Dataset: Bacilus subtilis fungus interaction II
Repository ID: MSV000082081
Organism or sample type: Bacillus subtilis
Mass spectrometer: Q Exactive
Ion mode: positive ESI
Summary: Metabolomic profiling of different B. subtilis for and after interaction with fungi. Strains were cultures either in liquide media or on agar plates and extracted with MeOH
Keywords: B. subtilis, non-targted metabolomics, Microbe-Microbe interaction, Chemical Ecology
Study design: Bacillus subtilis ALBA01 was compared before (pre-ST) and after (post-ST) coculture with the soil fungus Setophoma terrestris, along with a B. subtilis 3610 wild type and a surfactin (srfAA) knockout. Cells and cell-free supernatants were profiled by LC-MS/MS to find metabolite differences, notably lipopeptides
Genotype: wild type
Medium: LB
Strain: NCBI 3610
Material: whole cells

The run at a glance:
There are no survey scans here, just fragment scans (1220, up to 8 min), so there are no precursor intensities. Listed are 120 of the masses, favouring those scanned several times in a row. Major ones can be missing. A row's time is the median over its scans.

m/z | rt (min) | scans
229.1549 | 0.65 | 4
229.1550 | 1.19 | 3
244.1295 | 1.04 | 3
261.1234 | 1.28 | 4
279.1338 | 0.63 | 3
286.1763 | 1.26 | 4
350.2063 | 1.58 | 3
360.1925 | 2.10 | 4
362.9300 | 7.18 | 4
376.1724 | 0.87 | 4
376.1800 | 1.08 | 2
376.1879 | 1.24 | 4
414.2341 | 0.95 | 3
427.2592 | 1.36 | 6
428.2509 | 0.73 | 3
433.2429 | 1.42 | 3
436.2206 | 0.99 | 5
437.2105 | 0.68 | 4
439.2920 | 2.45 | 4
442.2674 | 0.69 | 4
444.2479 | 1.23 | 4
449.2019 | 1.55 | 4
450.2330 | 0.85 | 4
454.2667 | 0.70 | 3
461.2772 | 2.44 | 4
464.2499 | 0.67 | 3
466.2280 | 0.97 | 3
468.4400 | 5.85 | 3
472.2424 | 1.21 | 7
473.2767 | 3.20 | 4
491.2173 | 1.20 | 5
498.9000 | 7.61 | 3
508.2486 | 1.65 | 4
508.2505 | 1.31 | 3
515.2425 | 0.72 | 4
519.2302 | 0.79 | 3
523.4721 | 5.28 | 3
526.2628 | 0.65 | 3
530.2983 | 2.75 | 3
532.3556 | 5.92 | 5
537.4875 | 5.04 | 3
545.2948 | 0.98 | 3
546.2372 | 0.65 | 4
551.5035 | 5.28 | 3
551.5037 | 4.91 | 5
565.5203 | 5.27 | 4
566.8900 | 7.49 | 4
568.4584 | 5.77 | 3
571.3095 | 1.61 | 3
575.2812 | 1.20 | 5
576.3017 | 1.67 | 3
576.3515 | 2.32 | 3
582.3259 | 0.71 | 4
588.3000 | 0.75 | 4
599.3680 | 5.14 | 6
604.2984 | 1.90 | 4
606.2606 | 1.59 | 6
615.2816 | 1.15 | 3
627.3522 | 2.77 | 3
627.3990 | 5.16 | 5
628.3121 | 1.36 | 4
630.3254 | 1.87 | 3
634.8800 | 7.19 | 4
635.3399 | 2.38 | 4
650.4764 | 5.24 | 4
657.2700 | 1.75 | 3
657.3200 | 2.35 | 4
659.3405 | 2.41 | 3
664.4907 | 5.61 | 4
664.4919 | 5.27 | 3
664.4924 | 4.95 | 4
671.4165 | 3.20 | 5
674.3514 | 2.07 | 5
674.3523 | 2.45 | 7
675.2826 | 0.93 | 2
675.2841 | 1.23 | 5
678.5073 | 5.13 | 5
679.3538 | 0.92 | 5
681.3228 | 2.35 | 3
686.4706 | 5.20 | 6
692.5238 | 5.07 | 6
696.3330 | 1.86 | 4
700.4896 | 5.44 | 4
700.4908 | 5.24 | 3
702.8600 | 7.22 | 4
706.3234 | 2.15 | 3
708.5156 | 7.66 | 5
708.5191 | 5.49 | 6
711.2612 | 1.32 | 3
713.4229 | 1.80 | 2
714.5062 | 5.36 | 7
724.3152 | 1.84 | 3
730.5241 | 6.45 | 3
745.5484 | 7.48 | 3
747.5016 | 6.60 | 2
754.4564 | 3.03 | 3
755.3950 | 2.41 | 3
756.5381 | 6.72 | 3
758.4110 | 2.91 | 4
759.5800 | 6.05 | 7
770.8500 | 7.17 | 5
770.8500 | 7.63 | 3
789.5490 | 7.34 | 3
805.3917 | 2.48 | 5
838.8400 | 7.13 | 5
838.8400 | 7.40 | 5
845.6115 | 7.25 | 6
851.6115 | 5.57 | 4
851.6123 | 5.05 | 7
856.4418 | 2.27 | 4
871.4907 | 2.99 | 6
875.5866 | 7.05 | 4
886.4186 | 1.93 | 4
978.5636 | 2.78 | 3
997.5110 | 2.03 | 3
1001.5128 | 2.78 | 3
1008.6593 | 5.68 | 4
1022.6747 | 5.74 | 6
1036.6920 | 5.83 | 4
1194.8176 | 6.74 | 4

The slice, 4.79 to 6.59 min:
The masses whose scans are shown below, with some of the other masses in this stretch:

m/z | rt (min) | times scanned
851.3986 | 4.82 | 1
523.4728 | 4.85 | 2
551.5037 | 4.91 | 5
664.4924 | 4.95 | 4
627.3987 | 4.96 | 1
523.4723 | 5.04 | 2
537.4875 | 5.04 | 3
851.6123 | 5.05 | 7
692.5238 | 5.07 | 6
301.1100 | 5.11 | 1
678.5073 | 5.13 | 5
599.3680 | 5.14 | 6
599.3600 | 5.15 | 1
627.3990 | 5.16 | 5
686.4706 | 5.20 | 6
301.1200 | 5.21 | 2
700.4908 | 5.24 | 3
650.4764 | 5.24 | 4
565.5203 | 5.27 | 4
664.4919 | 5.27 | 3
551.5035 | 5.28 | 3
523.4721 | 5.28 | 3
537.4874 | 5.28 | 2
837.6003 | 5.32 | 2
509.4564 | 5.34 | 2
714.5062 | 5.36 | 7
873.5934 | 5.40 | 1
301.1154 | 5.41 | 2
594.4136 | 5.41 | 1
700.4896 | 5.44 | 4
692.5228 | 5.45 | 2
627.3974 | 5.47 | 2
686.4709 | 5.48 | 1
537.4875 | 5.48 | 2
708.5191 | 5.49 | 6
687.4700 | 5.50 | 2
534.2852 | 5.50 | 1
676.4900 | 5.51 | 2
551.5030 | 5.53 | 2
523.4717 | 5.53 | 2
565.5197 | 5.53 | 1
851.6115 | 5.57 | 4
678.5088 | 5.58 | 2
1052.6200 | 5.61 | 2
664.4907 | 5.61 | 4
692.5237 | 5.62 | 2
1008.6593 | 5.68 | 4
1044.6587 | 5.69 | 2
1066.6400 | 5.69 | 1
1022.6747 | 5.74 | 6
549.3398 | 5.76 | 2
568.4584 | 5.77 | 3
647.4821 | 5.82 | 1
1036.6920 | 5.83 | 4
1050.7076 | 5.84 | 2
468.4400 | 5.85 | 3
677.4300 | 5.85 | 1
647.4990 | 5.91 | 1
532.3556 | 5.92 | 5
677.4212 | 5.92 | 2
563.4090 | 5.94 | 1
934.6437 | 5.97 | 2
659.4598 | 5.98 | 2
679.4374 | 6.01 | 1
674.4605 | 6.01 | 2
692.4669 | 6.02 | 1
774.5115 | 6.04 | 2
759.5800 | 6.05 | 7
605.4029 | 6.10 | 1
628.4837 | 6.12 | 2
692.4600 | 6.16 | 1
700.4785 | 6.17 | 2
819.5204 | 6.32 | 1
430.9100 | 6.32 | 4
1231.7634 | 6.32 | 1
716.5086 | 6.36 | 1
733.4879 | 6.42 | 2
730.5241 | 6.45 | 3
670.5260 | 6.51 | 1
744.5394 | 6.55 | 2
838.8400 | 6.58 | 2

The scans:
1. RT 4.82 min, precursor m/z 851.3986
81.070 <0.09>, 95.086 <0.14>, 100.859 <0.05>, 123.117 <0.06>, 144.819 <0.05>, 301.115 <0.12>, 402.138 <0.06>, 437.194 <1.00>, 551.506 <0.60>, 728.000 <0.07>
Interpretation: Small ions: 123.117 C9H15+, 95.086 C7H11+, 81.070 C6H9+. Formula: undetermined. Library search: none.

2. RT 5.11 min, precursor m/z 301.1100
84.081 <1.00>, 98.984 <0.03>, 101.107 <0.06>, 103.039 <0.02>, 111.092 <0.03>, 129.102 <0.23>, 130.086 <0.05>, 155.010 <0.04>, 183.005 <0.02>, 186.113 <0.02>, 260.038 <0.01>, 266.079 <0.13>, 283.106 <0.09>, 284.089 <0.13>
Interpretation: Small ions: 101.107 C5H13N2+, 84.081 C5H10N+. Formula: undetermined. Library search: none.

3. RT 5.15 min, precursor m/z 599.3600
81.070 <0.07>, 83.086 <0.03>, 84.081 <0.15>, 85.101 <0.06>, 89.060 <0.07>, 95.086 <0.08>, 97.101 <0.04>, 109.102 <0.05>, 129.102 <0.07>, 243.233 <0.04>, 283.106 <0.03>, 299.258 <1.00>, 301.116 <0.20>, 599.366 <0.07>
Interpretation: Small ions: 109.102 C8H13+, 95.086 C7H11+, 89.060 C4H9O2+, 85.101 C6H13+, 84.081 C5H10N+, 81.070 C6H9+. Formula: undetermined. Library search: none.

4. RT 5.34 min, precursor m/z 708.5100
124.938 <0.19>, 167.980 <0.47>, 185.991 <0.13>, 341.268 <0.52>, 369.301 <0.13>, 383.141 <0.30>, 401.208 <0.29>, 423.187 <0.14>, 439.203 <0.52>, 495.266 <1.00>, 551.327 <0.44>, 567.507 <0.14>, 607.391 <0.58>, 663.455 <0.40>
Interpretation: Neutral losses: C2H7N to 663.455. Formula: undetermined. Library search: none.

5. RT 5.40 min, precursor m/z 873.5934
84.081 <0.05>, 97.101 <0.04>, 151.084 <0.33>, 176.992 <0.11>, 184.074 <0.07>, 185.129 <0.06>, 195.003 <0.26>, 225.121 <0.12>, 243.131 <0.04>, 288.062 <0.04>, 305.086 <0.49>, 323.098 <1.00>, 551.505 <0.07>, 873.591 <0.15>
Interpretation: C44H87N2NaO11P+; most likely C44H87N2O11P as [M+Na]+. No structure assigned.

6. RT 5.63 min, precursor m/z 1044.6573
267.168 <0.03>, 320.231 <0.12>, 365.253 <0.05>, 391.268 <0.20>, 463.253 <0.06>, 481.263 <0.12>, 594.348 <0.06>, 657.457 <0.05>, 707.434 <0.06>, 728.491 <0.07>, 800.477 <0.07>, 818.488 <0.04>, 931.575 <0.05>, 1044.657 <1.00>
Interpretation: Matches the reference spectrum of Surfactin B. Formula C52H91N7O13, ion [M+Na]+, structure CC(C)CCCCCCCCC1CC(=O)NC(CCC(=O)O)C(=O)NC(CC(C)C)C(=O)NC(CC(C)C)C(=O)NC(C(C)C)C(=O)NC(CC(=O)O)C(=O)NC(CC(C)C)C(=O)NC(CC(C)C)C(=O)O1. Chain, branch and double-bond positions are not determined.

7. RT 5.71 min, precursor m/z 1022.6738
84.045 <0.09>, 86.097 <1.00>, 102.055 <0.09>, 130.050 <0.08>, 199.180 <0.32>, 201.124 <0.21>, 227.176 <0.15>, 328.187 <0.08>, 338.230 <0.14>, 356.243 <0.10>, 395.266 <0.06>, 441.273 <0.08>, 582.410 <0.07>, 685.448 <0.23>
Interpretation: Appears at about the same time as scan 6, and together they fit one molecule, C52H91N7O13, as [M+Na]+ there and [M+H]+ here. That would make the ion C52H92N7O13+.
Fragment ions:
227.176 C12H23N2O2+
201.124 C9H17N2O3+
199.180 C11H23N2O+
130.050 C5H8NO3+
102.055 C4H8NO2+
86.097 C5H12N+
84.045 C4H6NO+

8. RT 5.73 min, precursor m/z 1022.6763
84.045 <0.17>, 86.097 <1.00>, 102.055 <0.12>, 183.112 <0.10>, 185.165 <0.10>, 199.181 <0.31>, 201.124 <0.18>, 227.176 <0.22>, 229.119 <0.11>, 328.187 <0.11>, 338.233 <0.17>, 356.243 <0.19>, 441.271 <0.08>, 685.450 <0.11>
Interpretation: Appears at about the same time as scan 6, and the two masses fit one molecule, C52H91N7O13, as [M+Na]+ there and [M+H]+ here. That would make the ion C52H92N7O13+.
Fragment ions:
227.176 C12H23N2O2+
201.124 C9H17N2O3+
199.181 C11H23N2O+
185.165 C10H21N2O+
183.112 C9H15N2O2+
102.055 C4H8NO2+
86.097 C5H12N+
84.045 C4H6NO+

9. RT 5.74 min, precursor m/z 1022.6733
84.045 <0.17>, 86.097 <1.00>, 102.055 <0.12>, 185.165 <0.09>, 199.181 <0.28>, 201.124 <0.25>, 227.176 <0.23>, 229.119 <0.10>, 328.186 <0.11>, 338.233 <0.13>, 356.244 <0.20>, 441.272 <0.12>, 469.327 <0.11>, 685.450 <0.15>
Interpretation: Comes out with scan 6, and together they fit one molecule, C52H91N7O13, as [M+Na]+ there and [M+H]+ here. So this ion is probably C52H92N7O13+.
Fragment ions:
227.176 C12H23N2O2+
201.124 C9H17N2O3+
199.181 C11H23N2O+
185.165 C10H21N2O+
102.055 C4H8NO2+
86.097 C5H12N+
84.045 C4H6NO+

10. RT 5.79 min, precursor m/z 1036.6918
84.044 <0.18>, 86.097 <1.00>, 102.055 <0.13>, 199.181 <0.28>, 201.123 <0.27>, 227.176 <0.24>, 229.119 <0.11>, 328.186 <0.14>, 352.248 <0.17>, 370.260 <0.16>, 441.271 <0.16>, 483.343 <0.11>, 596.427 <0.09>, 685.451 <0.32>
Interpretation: C53H94N7O13+; most likely C53H93N7O13 as [M+H]+. No structure assigned. Confidence 1.00. Class: Peptidomimetics.
Fragment ions:
227.176 C12H23N2O2+
201.123 C9H17N2O3+
199.181 C11H23N2O+
102.055 C4H8NO2+
86.097 C5H12N+
84.044 C4H6NO+

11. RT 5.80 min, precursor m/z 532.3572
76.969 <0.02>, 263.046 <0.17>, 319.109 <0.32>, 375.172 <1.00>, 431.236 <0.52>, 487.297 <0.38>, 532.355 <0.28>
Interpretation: Neutral losses: C2H7N to 487.297. Formula candidates: C30H50N3O3S+, score 0.14. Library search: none.

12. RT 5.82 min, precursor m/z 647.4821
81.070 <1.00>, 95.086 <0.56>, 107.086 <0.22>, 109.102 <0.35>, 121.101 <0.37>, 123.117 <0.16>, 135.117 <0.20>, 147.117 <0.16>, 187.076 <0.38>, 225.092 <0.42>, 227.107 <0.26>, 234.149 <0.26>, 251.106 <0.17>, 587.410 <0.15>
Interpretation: Ion formula probably C46H63O2+. Confidence 0.58.
Fragment ions:
251.106 C17H15O2+
227.107 C15H15O2+
225.092 C15H13O2+
187.076 C12H11O2+
147.117 C11H15+
135.117 C10H15+
123.117 C9H15+
121.101 C9H13+
109.102 C8H13+
107.086 C8H11+
95.086 C7H11+
81.070 C6H9+

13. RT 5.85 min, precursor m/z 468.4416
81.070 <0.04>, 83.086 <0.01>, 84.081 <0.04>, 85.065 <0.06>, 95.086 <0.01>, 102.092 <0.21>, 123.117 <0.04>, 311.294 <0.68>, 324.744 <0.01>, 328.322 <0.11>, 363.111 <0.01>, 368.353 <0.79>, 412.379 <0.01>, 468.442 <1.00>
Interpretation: Likely CCCCCCCCCCCCCCCCCC(=O)OCCN1C(C)(C)CC(O)CC1(C)C or a close isomer (C29H57NO3, [M+H]+). Confidence 0.71.
Fragment ions:
468.442 precursor
368.353 C23H46NO2+
328.322 C20H42NO2+
311.294 C20H39O2+
123.117 C9H15+
102.092 C5H12NO+
85.065 C5H9O+
84.081 C5H10N+
81.070 C6H9+

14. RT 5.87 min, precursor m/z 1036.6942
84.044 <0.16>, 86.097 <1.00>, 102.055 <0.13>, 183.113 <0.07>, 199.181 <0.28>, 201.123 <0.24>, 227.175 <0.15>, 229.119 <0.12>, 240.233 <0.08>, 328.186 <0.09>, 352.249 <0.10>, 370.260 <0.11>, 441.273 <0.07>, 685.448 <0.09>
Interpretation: C53H94N7O13+; most likely C53H93N7O13 as [M+H]+. No structure assigned. Confidence 0.98.
Fragment ions:
240.233 C15H30NO+
227.175 C12H23N2O2+
201.123 C9H17N2O3+
199.181 C11H23N2O+
183.113 C9H15N2O2+
102.055 C4H8NO2+
86.097 C5H12N+
84.044 C4H6NO+

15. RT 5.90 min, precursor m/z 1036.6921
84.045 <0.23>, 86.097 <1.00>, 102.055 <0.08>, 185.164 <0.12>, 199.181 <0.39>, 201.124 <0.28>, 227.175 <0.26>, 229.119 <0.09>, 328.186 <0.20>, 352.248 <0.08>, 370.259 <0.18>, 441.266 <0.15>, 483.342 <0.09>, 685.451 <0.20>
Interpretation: C53H94N7O13+; most likely C53H93N7O13 as [M+H]+. No structure assigned. Confidence 0.97.
Fragment ions:
227.175 C12H23N2O2+
201.124 C9H17N2O3+
199.181 C11H23N2O+
102.055 C4H8NO2+
86.097 C5H12N+
84.045 C4H6NO+

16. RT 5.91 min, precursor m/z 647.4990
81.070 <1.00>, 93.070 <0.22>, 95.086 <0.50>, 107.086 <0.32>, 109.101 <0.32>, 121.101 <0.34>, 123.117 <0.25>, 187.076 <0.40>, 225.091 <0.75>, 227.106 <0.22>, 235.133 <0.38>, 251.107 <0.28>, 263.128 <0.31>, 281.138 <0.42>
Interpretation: Small ions: 123.117 C9H15+, 121.101 C9H13+, 109.101 C8H13+, 107.086 C8H11+, 95.086 C7H11+, 93.070 C7H9+, 81.070 C6H9+. Formula candidates: C36H72O7P+, score 0.28; C38H67N2O6+, score 0.13. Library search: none.

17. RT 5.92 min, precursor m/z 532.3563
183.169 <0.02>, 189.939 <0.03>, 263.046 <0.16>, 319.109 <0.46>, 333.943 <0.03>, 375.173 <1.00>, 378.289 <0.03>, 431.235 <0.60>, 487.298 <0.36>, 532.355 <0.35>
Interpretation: Neutral losses: C2H7N to 487.298. Formula candidates: C31H51NO4P+, score 0.12. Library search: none.

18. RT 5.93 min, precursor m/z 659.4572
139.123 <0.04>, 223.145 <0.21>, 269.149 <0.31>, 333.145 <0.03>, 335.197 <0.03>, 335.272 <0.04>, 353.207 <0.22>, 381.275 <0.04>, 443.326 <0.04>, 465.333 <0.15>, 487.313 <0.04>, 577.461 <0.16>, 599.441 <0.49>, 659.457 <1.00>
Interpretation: C36H64N2NaO7+; most likely C36H64N2O7 as [M+Na]+. No structure assigned. Confidence 0.88.
Fragment ions:
659.457 precursor
599.441 C34H60N2NaO5+ loss of C2H4O2
577.461 C34H61N2O5+ loss of C2H3NaO2
487.313 C26H44N2NaO5+
139.123 C8H15N2+

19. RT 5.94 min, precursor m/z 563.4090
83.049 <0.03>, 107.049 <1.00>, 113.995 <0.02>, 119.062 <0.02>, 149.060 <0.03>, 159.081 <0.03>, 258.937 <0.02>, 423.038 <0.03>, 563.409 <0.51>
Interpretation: Formula candidates: C30H60O7P+, score 0.38; C37H55O4+, score 0.21. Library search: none.

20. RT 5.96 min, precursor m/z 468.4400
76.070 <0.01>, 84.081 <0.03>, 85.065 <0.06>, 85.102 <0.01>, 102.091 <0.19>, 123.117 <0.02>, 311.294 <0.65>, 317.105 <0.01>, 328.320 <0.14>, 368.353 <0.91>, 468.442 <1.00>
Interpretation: Likely CCCCCCCCCCCCCCCCCC(=O)OCCN1C(C)(C)CC(O)CC1(C)C or a close isomer (C29H57NO3, [M+H]+). Confidence 0.71.
Fragment ions:
468.442 precursor
368.353 C23H46NO2+
328.320 C20H42NO2+
311.294 C20H39O2+
102.091 C5H12NO+
85.065 C5H9O+

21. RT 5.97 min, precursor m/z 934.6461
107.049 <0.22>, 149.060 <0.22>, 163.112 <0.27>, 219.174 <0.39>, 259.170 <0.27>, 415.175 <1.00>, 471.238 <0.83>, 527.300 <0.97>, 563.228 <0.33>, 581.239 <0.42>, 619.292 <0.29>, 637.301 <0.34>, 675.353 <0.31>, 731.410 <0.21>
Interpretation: Tentatively CC(C)(C)c1cc(CCC(=O)OCC(CO)(COC(=O)CCc2cc(C(C)(C)C)c(O)c(C(C)(C)C)c2)COC(=O)CCc2cc(C(C)(C)C)c(O)c(C(C)(C)C)c2)cc(C(C)(C)C)c1O (C56H84O10, [M+NH4]+). Confidence 0.68.
Fragment ions:
637.301 C36H45O10+
581.239 C32H37O10+
527.300 C31H43O7+
471.238 C27H35O7+
415.175 C23H27O7+
259.170 C17H23O2+
219.174 C15H23O+
163.112 C11H15O+
149.060 C9H9O2+
107.049 C7H7O+
Possible structures for C56H84O10 [M+NH4]+ (probability):
CC(C)(C)c1cc(CCC(=O)OCC(CO)(COC(=O)CCc2cc(C(C)(C)C)c(O)c(C(C)(C)C)c2)COC(=O)CCc2cc(C(C)(C)C)c(O)c(C(C)(C)C)c2)cc(C(C)(C)C)c1O (0.68)
something else (0.32)

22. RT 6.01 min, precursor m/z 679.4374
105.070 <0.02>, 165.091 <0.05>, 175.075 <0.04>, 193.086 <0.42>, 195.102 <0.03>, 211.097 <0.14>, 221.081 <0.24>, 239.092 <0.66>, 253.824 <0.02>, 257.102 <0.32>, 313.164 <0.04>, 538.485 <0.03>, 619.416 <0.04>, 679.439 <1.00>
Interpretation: Ion formula probably C36H64NaO10+. Confidence 0.54.
Fragment ions:
679.439 precursor
619.416 C34H60NaO8+ loss of C2H4O2
239.092 C12H15O5+
221.081 C12H13O4+
211.097 C11H15O4+
193.086 C11H13O3+
175.075 C11H11O2+
165.091 C10H13O2+

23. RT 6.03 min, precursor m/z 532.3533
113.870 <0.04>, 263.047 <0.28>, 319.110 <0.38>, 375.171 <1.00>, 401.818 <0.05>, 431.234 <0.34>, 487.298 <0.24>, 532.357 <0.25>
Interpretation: Neutral losses: C2H7N to 487.298. Formula candidates: C33H46N3O3+, score 0.13. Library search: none.

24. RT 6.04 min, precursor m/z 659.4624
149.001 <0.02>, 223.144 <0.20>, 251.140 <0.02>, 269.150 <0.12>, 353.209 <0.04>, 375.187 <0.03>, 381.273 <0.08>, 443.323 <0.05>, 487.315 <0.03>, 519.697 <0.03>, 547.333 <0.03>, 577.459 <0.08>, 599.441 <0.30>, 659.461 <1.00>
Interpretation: C36H64N2NaO7+; most likely C36H64N2O7 as [M+Na]+. No structure assigned. Confidence 0.87.
Fragment ions:
659.461 precursor
599.441 C34H60N2NaO5+ loss of C2H4O2
547.333 C28H48N2NaO7+
487.315 C26H44N2NaO5+
443.323 C25H44N2NaO3+
375.187 C18H28N2NaO5+
223.144 C12H19N2O2+

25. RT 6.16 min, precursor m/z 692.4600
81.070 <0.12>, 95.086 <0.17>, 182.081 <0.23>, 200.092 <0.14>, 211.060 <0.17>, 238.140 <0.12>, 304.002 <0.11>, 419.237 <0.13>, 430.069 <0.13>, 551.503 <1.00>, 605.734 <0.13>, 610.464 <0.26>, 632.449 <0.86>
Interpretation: Small ions: 95.086 C7H11+, 81.070 C6H9+. Formula: undetermined. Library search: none.

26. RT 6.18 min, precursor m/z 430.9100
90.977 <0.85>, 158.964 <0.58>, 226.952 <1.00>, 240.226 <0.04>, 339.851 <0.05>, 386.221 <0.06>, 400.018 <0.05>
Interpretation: Likely salt cluster ion. Confidence 0.80.

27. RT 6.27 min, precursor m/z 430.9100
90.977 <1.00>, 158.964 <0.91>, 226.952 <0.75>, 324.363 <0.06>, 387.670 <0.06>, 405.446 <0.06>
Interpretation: Likely salt cluster ion. Confidence 0.80.

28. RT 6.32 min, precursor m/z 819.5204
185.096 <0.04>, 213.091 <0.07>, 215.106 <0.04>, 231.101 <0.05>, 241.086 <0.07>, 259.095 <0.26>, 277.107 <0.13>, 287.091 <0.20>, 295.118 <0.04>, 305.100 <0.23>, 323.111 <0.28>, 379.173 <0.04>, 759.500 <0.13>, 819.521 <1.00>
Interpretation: Neutral losses: C2H4O2 to 759.500. Formula: undetermined. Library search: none.

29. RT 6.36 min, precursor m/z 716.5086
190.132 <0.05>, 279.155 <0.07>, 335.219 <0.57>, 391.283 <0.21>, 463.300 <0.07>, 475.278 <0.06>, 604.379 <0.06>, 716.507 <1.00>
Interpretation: Ion formula probably C42H70NO8+. Another ion of the same compound would help confirm this.

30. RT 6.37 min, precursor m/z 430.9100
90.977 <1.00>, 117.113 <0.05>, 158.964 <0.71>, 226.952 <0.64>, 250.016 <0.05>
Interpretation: Likely salt cluster ion. Confidence 0.80.

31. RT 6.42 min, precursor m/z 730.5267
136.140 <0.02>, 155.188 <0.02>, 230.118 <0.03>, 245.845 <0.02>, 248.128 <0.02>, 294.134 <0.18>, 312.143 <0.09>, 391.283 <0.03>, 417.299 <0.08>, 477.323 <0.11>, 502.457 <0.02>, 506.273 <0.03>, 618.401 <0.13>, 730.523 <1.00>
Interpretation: Formula candidates: C43H72NO8+, score 0.34. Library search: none.

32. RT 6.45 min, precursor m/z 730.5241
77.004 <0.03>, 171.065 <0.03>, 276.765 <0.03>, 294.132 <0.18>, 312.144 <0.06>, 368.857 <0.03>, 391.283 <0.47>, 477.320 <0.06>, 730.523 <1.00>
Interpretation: Formula candidates: C43H72NO8+, score 0.22. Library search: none.

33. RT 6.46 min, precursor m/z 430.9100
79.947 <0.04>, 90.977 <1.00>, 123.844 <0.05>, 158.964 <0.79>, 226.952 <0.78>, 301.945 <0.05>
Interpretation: Likely salt cluster ion. Confidence 0.80.

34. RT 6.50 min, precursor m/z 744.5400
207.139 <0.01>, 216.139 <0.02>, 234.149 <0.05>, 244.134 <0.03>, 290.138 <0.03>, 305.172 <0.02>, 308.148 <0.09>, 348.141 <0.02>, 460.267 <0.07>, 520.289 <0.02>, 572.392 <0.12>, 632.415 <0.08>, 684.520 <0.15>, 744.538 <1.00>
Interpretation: Neutral losses: C2H4O2 to 684.520. Formula candidates: C44H74NO8+, score 0.41; C42H75NNaO8+, score 0.14. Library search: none.

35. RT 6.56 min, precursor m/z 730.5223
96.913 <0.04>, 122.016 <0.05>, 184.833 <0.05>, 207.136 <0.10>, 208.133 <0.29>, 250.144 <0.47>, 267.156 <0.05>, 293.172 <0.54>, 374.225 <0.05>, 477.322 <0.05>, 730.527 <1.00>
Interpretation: Formula candidates: C41H73NNaO8+, score 0.12. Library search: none.

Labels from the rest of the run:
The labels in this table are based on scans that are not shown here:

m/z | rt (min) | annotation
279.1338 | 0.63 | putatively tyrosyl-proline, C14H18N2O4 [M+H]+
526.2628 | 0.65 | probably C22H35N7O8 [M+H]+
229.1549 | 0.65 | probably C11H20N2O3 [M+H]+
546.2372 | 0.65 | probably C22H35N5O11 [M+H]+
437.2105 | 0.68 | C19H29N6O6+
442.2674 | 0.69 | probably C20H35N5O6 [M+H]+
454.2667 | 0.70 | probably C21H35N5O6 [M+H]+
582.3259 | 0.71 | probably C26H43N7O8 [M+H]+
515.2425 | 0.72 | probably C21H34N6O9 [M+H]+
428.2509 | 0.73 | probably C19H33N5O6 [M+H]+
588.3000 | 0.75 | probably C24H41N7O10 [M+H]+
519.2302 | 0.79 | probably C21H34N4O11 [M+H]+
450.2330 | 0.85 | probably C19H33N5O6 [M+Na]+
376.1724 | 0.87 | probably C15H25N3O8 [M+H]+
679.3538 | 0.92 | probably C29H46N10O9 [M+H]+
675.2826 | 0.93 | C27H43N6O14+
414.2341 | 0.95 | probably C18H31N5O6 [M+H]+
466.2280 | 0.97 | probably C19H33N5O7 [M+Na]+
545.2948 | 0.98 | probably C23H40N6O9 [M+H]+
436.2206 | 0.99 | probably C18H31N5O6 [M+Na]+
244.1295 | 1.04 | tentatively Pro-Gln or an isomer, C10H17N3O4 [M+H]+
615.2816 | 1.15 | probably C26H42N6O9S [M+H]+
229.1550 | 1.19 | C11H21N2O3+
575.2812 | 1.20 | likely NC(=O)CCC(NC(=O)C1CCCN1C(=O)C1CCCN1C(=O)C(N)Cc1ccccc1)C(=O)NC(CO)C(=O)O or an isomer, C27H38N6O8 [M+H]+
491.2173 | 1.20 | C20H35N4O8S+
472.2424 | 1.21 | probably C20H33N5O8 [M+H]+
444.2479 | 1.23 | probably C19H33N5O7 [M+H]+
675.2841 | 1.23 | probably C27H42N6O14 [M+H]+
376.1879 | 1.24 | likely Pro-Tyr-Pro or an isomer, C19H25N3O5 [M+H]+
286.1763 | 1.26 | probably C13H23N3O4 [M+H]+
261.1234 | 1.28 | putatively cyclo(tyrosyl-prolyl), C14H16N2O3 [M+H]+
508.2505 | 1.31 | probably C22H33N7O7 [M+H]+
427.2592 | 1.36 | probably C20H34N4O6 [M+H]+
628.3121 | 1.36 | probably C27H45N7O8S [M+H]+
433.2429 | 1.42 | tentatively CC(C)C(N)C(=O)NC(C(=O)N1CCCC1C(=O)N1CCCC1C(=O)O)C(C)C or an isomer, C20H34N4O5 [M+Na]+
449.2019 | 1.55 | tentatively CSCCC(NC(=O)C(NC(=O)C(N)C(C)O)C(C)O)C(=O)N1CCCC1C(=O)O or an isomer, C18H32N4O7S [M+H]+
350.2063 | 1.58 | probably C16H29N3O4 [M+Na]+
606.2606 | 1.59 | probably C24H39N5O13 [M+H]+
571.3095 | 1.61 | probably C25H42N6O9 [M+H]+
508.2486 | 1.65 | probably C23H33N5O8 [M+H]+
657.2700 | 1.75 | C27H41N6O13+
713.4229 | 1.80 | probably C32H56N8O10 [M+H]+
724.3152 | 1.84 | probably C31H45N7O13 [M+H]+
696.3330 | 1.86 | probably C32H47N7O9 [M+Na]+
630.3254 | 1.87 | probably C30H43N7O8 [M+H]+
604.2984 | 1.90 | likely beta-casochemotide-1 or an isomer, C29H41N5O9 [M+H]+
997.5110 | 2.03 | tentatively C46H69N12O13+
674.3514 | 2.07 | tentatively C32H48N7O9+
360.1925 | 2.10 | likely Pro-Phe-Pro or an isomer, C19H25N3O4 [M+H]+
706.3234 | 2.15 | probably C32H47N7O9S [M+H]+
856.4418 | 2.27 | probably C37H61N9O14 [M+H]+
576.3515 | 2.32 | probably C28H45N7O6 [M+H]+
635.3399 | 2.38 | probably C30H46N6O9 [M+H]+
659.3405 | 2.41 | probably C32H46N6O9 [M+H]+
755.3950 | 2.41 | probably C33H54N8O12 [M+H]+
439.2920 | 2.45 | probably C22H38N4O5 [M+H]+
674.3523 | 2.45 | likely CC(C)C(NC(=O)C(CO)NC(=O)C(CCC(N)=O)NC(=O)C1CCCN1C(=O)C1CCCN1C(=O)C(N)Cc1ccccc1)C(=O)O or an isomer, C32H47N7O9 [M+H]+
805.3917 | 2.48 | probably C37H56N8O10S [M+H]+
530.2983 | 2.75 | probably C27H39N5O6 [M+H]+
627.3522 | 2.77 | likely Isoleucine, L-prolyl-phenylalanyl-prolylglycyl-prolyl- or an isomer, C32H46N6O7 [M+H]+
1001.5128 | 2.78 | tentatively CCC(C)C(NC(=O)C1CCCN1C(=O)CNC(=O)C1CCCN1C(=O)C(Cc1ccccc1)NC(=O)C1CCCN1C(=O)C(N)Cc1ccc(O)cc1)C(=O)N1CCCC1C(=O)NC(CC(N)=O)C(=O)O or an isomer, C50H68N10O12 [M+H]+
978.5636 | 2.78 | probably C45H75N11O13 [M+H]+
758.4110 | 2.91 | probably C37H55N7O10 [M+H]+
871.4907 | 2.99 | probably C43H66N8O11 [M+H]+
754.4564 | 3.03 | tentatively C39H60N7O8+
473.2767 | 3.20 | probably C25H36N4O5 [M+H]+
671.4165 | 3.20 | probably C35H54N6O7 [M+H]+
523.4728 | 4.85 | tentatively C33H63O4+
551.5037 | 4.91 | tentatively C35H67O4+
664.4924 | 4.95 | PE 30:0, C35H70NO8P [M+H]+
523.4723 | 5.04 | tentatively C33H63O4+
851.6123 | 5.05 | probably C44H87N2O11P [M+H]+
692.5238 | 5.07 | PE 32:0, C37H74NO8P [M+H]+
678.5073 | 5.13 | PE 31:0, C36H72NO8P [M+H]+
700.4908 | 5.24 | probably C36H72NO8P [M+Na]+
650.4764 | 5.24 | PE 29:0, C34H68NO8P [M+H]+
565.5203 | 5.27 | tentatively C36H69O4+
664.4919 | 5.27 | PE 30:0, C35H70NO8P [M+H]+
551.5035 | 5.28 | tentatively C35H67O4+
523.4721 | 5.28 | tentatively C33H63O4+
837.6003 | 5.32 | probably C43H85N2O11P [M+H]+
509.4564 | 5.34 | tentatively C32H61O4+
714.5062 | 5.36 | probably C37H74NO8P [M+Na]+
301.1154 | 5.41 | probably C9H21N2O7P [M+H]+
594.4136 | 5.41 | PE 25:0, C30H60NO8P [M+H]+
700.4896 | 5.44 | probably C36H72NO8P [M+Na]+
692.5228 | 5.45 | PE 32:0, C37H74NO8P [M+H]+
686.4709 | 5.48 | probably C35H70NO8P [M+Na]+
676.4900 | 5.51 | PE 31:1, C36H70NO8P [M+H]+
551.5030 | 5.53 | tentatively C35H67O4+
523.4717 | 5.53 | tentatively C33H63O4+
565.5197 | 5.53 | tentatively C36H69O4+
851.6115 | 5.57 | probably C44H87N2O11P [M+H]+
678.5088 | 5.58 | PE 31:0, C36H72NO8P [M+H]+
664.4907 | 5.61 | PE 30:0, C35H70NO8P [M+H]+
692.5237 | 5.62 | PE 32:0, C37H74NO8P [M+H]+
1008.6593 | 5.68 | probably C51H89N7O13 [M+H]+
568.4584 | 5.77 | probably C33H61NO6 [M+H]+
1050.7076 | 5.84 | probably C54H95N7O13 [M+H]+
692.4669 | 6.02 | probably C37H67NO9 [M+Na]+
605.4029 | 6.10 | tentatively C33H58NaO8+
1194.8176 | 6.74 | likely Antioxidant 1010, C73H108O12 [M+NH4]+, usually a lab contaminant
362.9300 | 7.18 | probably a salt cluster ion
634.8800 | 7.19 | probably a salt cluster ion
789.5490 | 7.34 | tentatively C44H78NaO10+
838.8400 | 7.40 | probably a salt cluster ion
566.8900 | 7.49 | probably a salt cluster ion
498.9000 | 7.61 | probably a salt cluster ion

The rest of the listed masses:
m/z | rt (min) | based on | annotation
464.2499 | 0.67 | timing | probably [M+Na]+ of the molecule that gives 442.2674 (C20H35N5O6)
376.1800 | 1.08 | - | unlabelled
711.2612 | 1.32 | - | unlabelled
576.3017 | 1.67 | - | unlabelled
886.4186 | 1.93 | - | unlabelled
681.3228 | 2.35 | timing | probably [M+Na]+ of the molecule that gives 659.3405 (C32H46N6O9)
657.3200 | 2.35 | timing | probably [M+Na]+ of the molecule that gives 635.3399 (C30H46N6O9)
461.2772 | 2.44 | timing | probably [M+Na]+ of the molecule that gives 439.2920 (C22H38N4O5)
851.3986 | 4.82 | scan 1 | unlabelled
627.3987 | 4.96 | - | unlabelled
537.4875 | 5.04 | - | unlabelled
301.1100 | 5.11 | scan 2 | unlabelled
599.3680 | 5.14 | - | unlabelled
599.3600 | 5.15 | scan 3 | unlabelled
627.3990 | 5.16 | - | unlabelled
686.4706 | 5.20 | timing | probably [M+Na]+ of the molecule that gives 664.4919 (PE 30:0)
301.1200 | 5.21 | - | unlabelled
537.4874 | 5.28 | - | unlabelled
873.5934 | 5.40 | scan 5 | probably C44H87N2O11P [M+Na]+
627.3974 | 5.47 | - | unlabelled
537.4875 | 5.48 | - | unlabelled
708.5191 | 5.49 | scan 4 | unlabelled
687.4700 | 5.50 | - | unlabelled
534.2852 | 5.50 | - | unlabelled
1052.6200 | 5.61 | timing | probably [M+2Na-H]+ of the molecule that gives 1008.6593 (C51H89N7O13)
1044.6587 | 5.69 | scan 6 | putatively Surfactin B or an isomer, C52H91N7O13 [M+Na]+
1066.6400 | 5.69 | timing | probably [M+2Na-H]+ of the molecule that gives 1044.6587 (putatively Surfactin B or an isomer)
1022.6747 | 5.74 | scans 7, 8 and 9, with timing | probably [M+H]+ of the molecule that gives 1044.6587 (putatively Surfactin B or an isomer)
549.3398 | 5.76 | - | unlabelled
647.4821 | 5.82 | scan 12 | tentatively C46H63O2+
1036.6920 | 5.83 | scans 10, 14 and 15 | probably C53H93N7O13 [M+H]+
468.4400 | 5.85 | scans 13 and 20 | likely CCCCCCCCCCCCCCCCCC(=O)OCCN1C(C)(C)CC(O)CC1(C)C or an isomer, C29H57NO3 [M+H]+, usually a lab contaminant
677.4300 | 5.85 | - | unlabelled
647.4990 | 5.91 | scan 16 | unlabelled
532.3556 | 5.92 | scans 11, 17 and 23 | unlabelled
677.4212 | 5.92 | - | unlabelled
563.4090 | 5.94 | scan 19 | unlabelled
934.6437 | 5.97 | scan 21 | tentatively CC(C)(C)c1cc(CCC(=O)OCC(CO)(COC(=O)CCc2cc(C(C)(C)C)c(O)c(C(C)(C)C)c2)COC(=O)CCc2cc(C(C)(C)C)c(O)c(C(C)(C)C)c2)cc(C(C)(C)C)c1O, C56H84O10 [M+NH4]+, usually a lab contaminant
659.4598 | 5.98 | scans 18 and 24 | probably C36H64N2O7 [M+Na]+
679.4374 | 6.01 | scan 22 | tentatively C36H64NaO10+
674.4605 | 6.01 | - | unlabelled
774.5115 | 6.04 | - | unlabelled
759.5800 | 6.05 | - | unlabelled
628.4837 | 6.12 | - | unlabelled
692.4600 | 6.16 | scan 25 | unlabelled
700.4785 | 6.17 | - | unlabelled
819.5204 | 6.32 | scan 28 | unlabelled
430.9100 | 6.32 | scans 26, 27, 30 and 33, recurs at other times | probably a salt cluster ion (perhaps background, or a peak's tail)
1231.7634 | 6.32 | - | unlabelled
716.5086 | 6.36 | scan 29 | tentatively C42H70NO8+
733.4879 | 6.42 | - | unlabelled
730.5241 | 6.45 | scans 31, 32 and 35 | unlabelled
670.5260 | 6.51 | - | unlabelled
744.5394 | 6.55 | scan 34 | unlabelled
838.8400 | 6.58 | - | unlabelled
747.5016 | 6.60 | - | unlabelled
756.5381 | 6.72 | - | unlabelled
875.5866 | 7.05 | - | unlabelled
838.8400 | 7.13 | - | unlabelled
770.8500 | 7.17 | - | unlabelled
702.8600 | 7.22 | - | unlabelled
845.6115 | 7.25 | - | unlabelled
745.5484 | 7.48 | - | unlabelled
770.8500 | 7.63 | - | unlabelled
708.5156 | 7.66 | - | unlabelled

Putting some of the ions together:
- At 0.69 min, 2 masses probably come from one molecule, C20H35N5O6: 442.2674 [M+H]+ and 464.2499 [M+Na]+.
- At 2.38 min, 2 masses probably come from one molecule, C30H46N6O9: 635.3399 [M+H]+ and 657.3200 [M+Na]+.
- At 2.41 min, 2 masses probably come from one molecule, C32H46N6O9: 659.3405 [M+H]+ and 681.3228 [M+Na]+.
- At 2.45 min, 2 masses probably come from one molecule, C22H38N4O5: 439.2920 [M+H]+ and 461.2772 [M+Na]+.
- At 5.27 min, 2 masses probably come from one molecule, PE 30:0 (C35H70NO8P): 664.4919 [M+H]+ and 686.4706 [M+Na]+.
- At 5.68 min, 2 masses probably come from one molecule, C51H89N7O13: 1008.6593 [M+H]+ and 1052.6200 [M+2Na-H]+.
- At 5.69 min, 3 masses probably come from one molecule, putatively Surfactin B or an isomer (C52H91N7O13): 1044.6587 [M+Na]+, 1022.6747 [M+H]+ and 1066.6400 [M+2Na-H]+.